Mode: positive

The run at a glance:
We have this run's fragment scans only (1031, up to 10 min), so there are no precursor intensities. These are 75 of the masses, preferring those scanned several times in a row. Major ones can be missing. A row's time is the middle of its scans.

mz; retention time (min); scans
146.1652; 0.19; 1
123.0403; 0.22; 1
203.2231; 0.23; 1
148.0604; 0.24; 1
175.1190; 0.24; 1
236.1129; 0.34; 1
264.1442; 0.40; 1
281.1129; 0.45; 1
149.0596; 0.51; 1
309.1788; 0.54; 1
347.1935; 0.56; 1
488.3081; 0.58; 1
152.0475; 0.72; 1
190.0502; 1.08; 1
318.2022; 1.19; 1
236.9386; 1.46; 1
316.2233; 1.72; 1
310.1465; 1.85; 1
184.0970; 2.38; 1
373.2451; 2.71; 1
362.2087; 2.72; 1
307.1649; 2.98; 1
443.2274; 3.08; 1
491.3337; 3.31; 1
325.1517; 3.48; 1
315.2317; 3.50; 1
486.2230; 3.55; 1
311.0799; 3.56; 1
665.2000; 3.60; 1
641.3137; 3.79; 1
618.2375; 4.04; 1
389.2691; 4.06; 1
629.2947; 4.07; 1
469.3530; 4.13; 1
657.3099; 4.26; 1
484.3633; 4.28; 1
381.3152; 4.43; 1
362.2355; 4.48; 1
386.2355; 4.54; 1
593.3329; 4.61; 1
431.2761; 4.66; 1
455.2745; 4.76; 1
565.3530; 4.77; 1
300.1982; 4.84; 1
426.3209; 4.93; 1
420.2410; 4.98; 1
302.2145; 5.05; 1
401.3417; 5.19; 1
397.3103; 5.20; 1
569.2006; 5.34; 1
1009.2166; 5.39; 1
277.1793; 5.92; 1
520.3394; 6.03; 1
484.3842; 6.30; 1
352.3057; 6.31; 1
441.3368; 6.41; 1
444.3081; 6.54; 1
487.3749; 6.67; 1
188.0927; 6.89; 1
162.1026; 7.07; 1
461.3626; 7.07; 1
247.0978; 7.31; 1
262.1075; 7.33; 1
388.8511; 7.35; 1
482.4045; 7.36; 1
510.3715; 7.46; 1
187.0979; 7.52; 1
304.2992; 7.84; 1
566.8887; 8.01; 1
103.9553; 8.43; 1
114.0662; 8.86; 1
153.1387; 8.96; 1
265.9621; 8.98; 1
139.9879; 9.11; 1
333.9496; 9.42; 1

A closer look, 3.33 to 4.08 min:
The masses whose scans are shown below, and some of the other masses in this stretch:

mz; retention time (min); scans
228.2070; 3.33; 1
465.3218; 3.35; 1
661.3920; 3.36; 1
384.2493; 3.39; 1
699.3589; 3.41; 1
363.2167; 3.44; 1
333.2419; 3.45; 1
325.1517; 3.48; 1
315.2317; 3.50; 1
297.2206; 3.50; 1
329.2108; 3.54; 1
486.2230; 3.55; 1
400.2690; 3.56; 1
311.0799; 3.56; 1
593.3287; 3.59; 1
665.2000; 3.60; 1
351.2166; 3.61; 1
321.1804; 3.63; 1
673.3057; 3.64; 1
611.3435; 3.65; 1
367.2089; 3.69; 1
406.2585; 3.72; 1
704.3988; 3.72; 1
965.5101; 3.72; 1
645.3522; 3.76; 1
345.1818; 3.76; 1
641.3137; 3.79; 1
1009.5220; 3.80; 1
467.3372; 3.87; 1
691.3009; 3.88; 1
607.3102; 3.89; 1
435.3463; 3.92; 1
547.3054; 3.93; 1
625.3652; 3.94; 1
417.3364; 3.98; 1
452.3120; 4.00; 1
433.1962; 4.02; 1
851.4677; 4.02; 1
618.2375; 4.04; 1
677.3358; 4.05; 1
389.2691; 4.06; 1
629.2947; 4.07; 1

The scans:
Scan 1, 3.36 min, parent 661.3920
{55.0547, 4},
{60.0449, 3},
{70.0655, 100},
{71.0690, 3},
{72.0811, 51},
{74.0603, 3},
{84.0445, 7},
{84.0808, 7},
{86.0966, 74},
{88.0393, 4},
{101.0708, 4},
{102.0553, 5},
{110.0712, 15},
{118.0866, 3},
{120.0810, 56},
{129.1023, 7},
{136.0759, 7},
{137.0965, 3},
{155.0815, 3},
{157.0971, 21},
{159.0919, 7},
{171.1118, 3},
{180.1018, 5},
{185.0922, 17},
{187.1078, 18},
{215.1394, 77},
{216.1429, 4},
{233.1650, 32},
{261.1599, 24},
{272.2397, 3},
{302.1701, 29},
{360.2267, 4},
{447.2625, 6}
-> C33H53N6O8+; most likely C33H52N6O8 as [M+H]+. No structure assigned. (p = 0.97).
Ranked candidates for C33H52N6O8 [M+H]+: CC(C)CC(NC(=O)C(N)Cc1ccccc1)C(=O)NC(C(=O)NC(CO)C(=O)N1CCCC1C(=O)NC(C(=O)O)C(C)C)C(C)C (in silico), p=0.14; not listed, p=0.86
Annotated peaks: m/z 261.1599 C15H21N2O2+; m/z 233.1650 C14H21N2O+; m/z 215.1394 C10H19N2O3+; m/z 187.1078 C8H15N2O3+; m/z 185.0922 C8H13N2O3+; m/z 180.1018 C10H14NO2+; m/z 159.0919 C10H11N2+; m/z 157.0971 C7H13N2O2+; m/z 136.0759 C8H10NO+; m/z 129.1023 C6H13N2O+; m/z 120.0810 C8H10N+; m/z 110.0712 C5H8N3+; m/z 102.0553 C4H8NO2+; m/z 86.0966 C5H12N+; m/z 84.0808 C5H10N+; m/z 84.0445 C4H6NO+; m/z 72.0811 C4H10N+; m/z 70.0655 C4H8N+

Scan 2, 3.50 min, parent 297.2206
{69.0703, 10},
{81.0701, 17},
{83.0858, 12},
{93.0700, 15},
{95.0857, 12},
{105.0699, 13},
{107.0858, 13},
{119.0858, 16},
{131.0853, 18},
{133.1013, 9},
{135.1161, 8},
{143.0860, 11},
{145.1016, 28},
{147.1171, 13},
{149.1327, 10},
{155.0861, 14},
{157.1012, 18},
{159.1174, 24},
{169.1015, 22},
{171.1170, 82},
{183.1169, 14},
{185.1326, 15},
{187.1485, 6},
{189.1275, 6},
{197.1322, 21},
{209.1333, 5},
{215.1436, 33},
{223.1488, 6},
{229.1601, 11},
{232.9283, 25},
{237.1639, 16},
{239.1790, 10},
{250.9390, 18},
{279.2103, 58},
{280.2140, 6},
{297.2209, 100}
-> The ion is C21H29O+. (p = 1.00).
Annotated peaks: m/z 297.2209 C21H29O+ precursor; m/z 279.2103 C21H27+ loss of H2O; m/z 239.1790 C18H23+ loss of C3H6O; m/z 237.1639 C18H21+ loss of C3H8O; m/z 223.1488 C17H19+ loss of C4H10O; m/z 215.1436 C15H19O+ loss of C6H10; m/z 209.1333 C16H17+ loss of C5H12O; m/z 197.1322 C15H17+ loss of C6H12O; m/z 189.1275 C13H17O+ loss of C8H12; m/z 187.1485 C14H19+ loss of C7H10O; m/z 185.1326 C14H17+ loss of C7H12O; m/z 183.1169 C14H15+ loss of C7H14O; m/z 171.1170 C13H15+ loss of C8H14O; m/z 169.1015 C13H13+ loss of C8H16O; m/z 159.1174 C12H15+ loss of C9H14O; m/z 157.1012 C12H13+ loss of C9H16O; m/z 155.0861 C12H11+ loss of C9H18O; m/z 149.1327 C11H17+ loss of C10H12O; m/z 147.1171 C11H15+ loss of C10H14O; m/z 145.1016 C11H13+ loss of C10H16O; m/z 143.0860 C11H11+ loss of C10H18O; m/z 135.1161 C10H15+ loss of C11H14O; m/z 133.1013 C10H13+ loss of C11H16O; m/z 131.0853 C10H11+ loss of C11H18O; m/z 119.0858 C9H11+ loss of C12H18O; m/z 107.0858 C8H11+ loss of C13H18O; m/z 105.0699 C8H9+ loss of C13H20O; m/z 95.0857 C7H11+; m/z 93.0700 C7H9+; m/z 83.0858 C6H11+; m/z 81.0701 C6H9+; m/z 69.0703 C5H9+

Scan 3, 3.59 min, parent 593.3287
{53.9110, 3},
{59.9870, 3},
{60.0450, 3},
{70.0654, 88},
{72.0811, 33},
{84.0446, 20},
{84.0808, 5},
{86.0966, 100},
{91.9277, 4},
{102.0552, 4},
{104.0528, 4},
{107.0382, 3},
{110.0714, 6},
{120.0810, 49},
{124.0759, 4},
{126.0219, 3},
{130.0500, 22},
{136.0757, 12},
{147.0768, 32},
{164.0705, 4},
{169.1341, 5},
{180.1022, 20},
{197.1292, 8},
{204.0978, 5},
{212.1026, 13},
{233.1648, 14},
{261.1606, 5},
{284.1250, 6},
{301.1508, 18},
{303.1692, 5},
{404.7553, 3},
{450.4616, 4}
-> Ranked ion formulas (unconfirmed): C28H45N6O8+ 0.09. By mass alone: 169.1341 C9H17N2O+, 147.0768 C5H11N2O3+, 136.0757 C8H10NO+, 130.0500 C5H8NO3+, 120.0810 C8H10N+, 110.0714 C5H8N3+, 86.0966 C5H12N+, 84.0446 C4H6NO+, 72.0811 C4H10N+, 70.0654 C4H8N+.

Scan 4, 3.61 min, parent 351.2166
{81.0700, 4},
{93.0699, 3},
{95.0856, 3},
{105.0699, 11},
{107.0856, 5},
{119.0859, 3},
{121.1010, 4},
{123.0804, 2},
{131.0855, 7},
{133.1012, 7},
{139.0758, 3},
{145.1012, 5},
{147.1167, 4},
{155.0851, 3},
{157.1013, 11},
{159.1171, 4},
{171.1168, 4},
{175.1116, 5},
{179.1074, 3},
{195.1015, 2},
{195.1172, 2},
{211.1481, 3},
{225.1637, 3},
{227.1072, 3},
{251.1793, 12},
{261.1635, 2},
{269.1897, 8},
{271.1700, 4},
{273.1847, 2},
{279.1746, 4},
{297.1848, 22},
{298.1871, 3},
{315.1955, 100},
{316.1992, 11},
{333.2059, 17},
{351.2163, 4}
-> C20H31O5+; most likely C20H30O5 as [M+H]+. No structure assigned. (p = 0.92).
Annotated peaks: m/z 351.2163 C20H31O5+ precursor; m/z 333.2059 C20H29O4+ loss of H2O; m/z 315.1955 C20H27O3+ loss of 2 H2O; m/z 297.1848 C20H25O2+ loss of 3 H2O; m/z 279.1746 C20H23O+; m/z 269.1897 C19H25O+; m/z 251.1793 C19H23+; m/z 175.1116 C12H15O+ loss of C8H16O4; m/z 157.1013 C12H13+ loss of C8H18O5; m/z 147.1167 C11H15+; m/z 145.1012 C11H13+; m/z 133.1012 C10H13+; m/z 131.0855 C10H11+; m/z 107.0856 C8H11+; m/z 105.0699 C8H9+; m/z 81.0700 C6H9+

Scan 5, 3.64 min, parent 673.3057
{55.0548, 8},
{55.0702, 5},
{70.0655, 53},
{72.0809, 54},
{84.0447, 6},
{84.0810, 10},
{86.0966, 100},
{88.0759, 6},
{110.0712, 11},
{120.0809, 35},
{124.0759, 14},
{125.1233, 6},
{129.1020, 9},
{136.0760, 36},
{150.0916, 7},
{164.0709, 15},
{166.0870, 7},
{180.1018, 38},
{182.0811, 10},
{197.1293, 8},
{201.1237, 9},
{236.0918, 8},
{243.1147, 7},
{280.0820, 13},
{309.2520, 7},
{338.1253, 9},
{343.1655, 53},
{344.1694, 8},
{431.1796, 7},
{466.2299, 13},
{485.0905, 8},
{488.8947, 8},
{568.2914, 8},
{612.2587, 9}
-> By mass alone: 166.0870 C9H12NO2+, 150.0916 C9H12NO+, 136.0760 C8H10NO+, 124.0759 C7H10NO+, 120.0809 C8H10N+, 110.0712 C5H8N3+, 88.0759 C4H10NO+, 86.0966 C5H12N+, 84.0810 C5H10N+, 84.0447 C4H6NO+, 72.0809 C4H10N+, 70.0655 C4H8N+, 55.0548 C4H7+.

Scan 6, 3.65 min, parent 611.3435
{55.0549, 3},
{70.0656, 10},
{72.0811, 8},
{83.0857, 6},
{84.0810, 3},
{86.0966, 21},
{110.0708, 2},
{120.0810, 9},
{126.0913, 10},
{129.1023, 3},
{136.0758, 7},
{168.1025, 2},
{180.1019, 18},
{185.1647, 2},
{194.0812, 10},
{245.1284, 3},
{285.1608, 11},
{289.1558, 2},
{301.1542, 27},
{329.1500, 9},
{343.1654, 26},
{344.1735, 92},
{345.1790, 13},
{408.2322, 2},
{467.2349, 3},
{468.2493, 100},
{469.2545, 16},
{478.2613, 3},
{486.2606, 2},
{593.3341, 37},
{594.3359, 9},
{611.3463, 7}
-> C33H47N4O7+; most likely C33H46N4O7 as [M+H]+. No structure assigned. (p = 0.95). Likely class: Tetrapyrroles and derivatives.
Annotated peaks: m/z 611.3463 C33H47N4O7+ precursor; m/z 593.3341 C33H45N4O6+ loss of H2O; m/z 468.2493 C26H34N3O5+ loss of C7H13NO2; m/z 344.1735 C19H24N2O4+•; m/z 343.1654 C19H23N2O4+; m/z 329.1500 C18H21N2O4+; m/z 301.1542 C17H21N2O3+; m/z 285.1608 C17H21N2O2+; m/z 194.0812 C10H12NO3+; m/z 180.1019 C10H14NO2+; m/z 136.0758 C8H10NO+; m/z 126.0913 C7H12NO+; m/z 120.0810 C8H10N+; m/z 86.0966 C5H12N+; m/z 83.0857 C6H11+; m/z 72.0811 C4H10N+; m/z 70.0656 C4H8N+

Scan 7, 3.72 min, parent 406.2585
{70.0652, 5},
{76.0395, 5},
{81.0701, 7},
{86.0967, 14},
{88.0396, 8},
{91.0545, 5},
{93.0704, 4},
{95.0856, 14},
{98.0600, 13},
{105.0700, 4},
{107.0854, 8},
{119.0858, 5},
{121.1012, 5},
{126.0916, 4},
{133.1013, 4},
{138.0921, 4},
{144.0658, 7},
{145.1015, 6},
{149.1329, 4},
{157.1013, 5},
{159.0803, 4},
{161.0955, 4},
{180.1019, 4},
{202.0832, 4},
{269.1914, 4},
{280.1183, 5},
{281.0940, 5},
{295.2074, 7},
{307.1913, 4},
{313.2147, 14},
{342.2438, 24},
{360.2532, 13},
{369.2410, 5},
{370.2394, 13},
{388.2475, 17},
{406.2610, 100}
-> C23H36NO5+; most likely C23H35NO5 as [M+H]+. No structure assigned. (p = 0.70).
Annotated peaks: m/z 406.2610 C23H36NO5+ precursor; m/z 388.2475 C23H34NO4+ loss of H2O; m/z 370.2394 C23H32NO3+ loss of 2 H2O; m/z 360.2532 C22H34NO3+ loss of CH2O2; m/z 342.2438 C22H32NO2+ loss of CH2O2 + H2O; m/z 307.1913 C18H27O4+ loss of C5H9NO; m/z 280.1183 C14H18NO5+ loss of C9H18; m/z 180.1019 C10H14NO2+; m/z 161.0955 C11H13O+; m/z 159.0803 C11H11O+; m/z 157.1013 C12H13+; m/z 149.1329 C11H17+; m/z 145.1015 C11H13+; m/z 144.0658 C6H10NO3+; m/z 138.0921 C8H12NO+; m/z 133.1013 C10H13+; m/z 126.0916 C7H12NO+; m/z 121.1012 C9H13+; m/z 119.0858 C9H11+; m/z 107.0854 C8H11+; m/z 105.0700 C8H9+; m/z 98.0600 C5H8NO+; m/z 95.0856 C7H11+; m/z 93.0704 C7H9+; m/z 91.0545 C7H7+; m/z 88.0396 C3H6NO2+; m/z 86.0967 C5H12N+; m/z 81.0701 C6H9+; m/z 76.0395 C2H6NO2+; m/z 70.0652 C4H8N+

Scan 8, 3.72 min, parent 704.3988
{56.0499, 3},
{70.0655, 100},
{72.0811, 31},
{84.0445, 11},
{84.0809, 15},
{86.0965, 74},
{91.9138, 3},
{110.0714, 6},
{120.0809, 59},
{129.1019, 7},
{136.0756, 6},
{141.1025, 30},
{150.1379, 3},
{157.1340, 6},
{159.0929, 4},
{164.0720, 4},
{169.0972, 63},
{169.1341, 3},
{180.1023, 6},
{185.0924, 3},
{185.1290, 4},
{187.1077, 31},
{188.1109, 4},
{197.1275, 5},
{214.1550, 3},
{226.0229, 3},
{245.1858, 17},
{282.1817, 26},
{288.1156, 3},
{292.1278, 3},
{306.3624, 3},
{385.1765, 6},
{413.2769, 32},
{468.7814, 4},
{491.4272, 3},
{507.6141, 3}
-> Ion formula probably C34H54N7O9+. The call may need more than this one scan. (p = 0.65).
Ranked candidates for C34H53N7O9 [M+H]+: CC(C)CC(N)C(=O)N1CCCC1C(=O)NC(Cc1ccccc1)C(=O)NC(CO)C(=O)NC(CCC(N)=O)C(=O)NC(CC(C)C)C(=O)O, p=0.30; not listed, p=0.70
Annotated peaks: m/z 413.2769 C20H37N4O5+; m/z 282.1817 C14H24N3O3+; m/z 245.1858 C12H25N2O3+; m/z 187.1077 C8H15N2O3+; m/z 185.1290 C9H17N2O2+; m/z 180.1023 C10H14NO2+; m/z 169.0972 C8H13N2O2+; m/z 157.1340 C8H17N2O+; m/z 141.1025 C7H13N2O+; m/z 136.0756 C8H10NO+; m/z 129.1019 C6H13N2O+; m/z 120.0809 C8H10N+; m/z 110.0714 C5H8N3+; m/z 86.0965 C5H12N+; m/z 84.0809 C5H10N+; m/z 84.0445 C4H6NO+; m/z 72.0811 C4H10N+; m/z 70.0655 C4H8N+

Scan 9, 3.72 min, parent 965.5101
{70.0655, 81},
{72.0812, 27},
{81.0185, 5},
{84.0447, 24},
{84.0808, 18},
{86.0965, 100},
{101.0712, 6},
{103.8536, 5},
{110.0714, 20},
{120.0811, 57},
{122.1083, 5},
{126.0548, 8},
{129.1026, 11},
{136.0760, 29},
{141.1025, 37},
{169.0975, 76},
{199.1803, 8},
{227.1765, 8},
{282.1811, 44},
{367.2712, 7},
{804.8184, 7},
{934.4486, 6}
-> By mass alone: 169.0975 C8H13N2O2+, 141.1025 C7H13N2O+, 136.0760 C8H10NO+, 129.1026 C6H13N2O+, 126.0548 C6H8NO2+, 120.0811 C8H10N+, 110.0714 C5H8N3+, 101.0712 C4H9N2O+, 86.0965 C5H12N+, 84.0808 C5H10N+, 84.0447 C4H6NO+, 72.0812 C4H10N+, 70.0655 C4H8N+.

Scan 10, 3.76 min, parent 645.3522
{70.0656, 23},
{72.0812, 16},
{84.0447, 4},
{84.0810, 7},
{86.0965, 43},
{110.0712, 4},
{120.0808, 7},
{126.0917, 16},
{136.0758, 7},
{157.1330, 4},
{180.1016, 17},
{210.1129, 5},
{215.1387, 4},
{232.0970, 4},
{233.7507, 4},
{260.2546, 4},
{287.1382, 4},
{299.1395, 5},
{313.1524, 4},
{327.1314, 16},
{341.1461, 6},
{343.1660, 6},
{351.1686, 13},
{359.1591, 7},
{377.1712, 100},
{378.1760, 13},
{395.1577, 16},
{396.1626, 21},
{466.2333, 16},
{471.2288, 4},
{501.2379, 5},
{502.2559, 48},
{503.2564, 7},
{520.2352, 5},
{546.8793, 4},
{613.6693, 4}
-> Ion formula probably C33H49N4O9+. This ion alone may not settle the call. (p = 0.64).
Annotated peaks: m/z 520.2352 C30H34NO7+; m/z 502.2559 C26H36N3O7+ loss of C7H13NO2; m/z 501.2379 C30H33N2O5+; m/z 466.2333 C26H32N3O5+ loss of C7H17NO4; m/z 396.1626 C17H24N4O7+•; m/z 377.1712 C19H25N2O6+; m/z 359.1591 C19H23N2O5+; m/z 351.1686 C18H25NO6+•; m/z 343.1660 C19H23N2O4+; m/z 341.1461 C14H21N4O6+; m/z 299.1395 C17H19N2O3+; m/z 232.0970 C13H14NO3+; m/z 215.1387 C10H19N2O3+; m/z 210.1129 C11H16NO3+; m/z 180.1016 C10H14NO2+; m/z 157.1330 C8H17N2O+; m/z 136.0758 C8H10NO+; m/z 126.0917 C7H12NO+; m/z 120.0808 C8H10N+; m/z 110.0712 C5H8N3+; m/z 86.0965 C5H12N+; m/z 84.0810 C5H10N+; m/z 72.0812 C4H10N+; m/z 70.0656 C4H8N+

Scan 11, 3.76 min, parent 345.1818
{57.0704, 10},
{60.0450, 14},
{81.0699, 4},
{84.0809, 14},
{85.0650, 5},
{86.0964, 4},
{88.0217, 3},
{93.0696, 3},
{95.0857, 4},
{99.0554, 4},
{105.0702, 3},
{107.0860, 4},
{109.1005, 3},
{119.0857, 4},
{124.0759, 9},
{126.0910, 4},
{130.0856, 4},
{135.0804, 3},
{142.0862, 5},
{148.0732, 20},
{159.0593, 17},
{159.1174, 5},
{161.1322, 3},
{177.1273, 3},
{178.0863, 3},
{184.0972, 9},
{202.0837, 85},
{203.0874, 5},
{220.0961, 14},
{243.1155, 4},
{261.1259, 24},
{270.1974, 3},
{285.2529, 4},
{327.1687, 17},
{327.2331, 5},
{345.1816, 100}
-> By mass alone: 159.1174 C12H15+, 142.0862 C7H12NO2+, 124.0759 C7H10NO+, 107.0860 C8H11+, 99.0554 C4H7N2O+, 85.0650 C5H9O+, 84.0809 C5H10N+, 60.0450 C2H6NO+, 57.0704 C4H9+.

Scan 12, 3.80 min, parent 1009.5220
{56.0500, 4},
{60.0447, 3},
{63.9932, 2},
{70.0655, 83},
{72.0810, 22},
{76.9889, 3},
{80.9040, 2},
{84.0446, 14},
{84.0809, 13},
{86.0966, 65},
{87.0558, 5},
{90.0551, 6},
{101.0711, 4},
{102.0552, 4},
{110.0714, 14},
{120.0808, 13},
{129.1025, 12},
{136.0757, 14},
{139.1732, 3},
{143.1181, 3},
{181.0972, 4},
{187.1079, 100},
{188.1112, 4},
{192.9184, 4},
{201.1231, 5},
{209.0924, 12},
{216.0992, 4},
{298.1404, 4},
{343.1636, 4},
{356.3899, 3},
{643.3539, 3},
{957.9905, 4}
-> By mass alone: 136.0757 C8H10NO+, 129.1025 C6H13N2O+, 120.0808 C8H10N+, 110.0714 C5H8N3+, 90.0551 C3H8NO2+, 86.0966 C5H12N+, 84.0809 C5H10N+, 84.0446 C4H6NO+, 72.0810 C4H10N+, 70.0655 C4H8N+.

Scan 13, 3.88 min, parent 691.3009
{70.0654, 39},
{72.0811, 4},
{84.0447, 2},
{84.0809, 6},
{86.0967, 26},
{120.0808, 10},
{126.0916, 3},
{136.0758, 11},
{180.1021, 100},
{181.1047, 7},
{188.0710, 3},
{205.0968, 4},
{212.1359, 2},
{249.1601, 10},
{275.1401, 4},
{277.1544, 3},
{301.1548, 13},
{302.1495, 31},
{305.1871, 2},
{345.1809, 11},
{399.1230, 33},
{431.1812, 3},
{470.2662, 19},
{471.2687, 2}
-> Ranked ion formulas (unconfirmed): C33H47N4O10S+ 0.08. By mass alone: 136.0758 C8H10NO+, 120.0808 C8H10N+, 86.0967 C5H12N+, 84.0809 C5H10N+, 70.0654 C4H8N+.

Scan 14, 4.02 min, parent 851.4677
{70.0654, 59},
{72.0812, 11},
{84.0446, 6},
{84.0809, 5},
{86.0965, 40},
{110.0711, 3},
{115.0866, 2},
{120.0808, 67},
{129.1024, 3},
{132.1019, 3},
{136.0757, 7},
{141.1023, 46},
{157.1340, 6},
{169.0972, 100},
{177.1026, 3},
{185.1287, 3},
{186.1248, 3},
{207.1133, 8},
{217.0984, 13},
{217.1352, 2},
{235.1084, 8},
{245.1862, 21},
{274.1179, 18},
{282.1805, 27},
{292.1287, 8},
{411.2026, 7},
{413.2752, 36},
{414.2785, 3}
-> The ion is C43H63N8O10+. (p = 0.90).
Annotated peaks: m/z 292.1287 C14H18N3O4+; m/z 282.1805 C14H24N3O3+; m/z 274.1179 C14H16N3O3+; m/z 245.1862 C12H25N2O3+; m/z 235.1084 C12H15N2O3+; m/z 207.1133 C11H15N2O2+; m/z 169.0972 C8H13N2O2+; m/z 157.1340 C8H17N2O+; m/z 141.1023 C7H13N2O+; m/z 136.0757 C8H10NO+; m/z 120.0808 C8H10N+; m/z 86.0965 C5H12N+; m/z 84.0809 C5H10N+; m/z 84.0446 C4H6NO+; m/z 72.0812 C4H10N+; m/z 70.0654 C4H8N+

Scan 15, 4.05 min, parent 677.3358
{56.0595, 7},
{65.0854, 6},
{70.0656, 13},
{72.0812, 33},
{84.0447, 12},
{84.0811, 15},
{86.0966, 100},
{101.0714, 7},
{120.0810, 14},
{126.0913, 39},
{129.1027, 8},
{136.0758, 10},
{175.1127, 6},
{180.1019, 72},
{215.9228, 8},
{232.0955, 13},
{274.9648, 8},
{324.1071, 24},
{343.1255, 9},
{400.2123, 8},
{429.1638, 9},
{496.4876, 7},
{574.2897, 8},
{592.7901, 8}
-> By mass alone: 136.0758 C8H10NO+, 129.1027 C6H13N2O+, 126.0913 C7H12NO+, 120.0810 C8H10N+, 101.0714 C4H9N2O+, 86.0966 C5H12N+, 84.0811 C5H10N+, 84.0447 C4H6NO+, 72.0812 C4H10N+, 70.0656 C4H8N+.

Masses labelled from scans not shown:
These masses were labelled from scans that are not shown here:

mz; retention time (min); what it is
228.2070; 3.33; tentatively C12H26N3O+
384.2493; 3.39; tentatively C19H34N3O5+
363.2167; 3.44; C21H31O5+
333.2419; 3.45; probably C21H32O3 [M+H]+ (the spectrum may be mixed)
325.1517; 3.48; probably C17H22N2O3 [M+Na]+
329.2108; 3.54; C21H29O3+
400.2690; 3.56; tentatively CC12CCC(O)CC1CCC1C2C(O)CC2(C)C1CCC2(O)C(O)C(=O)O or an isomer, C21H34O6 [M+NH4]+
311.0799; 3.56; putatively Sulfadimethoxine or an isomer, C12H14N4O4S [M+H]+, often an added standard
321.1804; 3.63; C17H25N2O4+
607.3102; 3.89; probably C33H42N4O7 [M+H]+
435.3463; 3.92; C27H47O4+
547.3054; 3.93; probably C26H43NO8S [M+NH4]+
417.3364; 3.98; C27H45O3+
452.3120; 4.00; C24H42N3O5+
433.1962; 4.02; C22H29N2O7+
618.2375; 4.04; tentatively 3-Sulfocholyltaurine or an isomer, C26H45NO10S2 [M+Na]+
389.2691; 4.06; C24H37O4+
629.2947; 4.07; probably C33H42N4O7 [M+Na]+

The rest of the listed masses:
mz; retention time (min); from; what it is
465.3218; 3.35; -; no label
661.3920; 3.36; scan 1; probably C33H52N6O8 [M+H]+
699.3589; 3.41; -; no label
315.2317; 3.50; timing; probably [M+H-H2O]+ of the molecule that gives 333.2419 (C21H32O3)
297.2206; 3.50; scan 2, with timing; probably [M+H-2H2O]+ of the molecule that gives 333.2419 (C21H32O3)
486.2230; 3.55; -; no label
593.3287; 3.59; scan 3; no label
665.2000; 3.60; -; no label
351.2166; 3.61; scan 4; probably C20H30O5 [M+H]+
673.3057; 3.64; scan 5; no label
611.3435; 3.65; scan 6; probably C33H46N4O7 [M+H]+
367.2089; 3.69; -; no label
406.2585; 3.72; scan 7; probably C23H35NO5 [M+H]+
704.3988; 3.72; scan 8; tentatively C34H54N7O9+
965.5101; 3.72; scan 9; no label
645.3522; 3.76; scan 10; tentatively C33H49N4O9+
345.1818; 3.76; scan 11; no label
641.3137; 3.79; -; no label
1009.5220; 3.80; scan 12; no label
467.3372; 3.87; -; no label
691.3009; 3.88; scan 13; no label
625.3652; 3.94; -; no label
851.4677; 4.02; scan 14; C43H63N8O10+
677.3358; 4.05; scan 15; no label

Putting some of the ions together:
- At 3.45 min, 3 masses probably come from one molecule, C21H32O3: 333.2419 [M+H]+, 315.2317 [M+H-H2O]+ and 297.2206 [M+H-2H2O]+.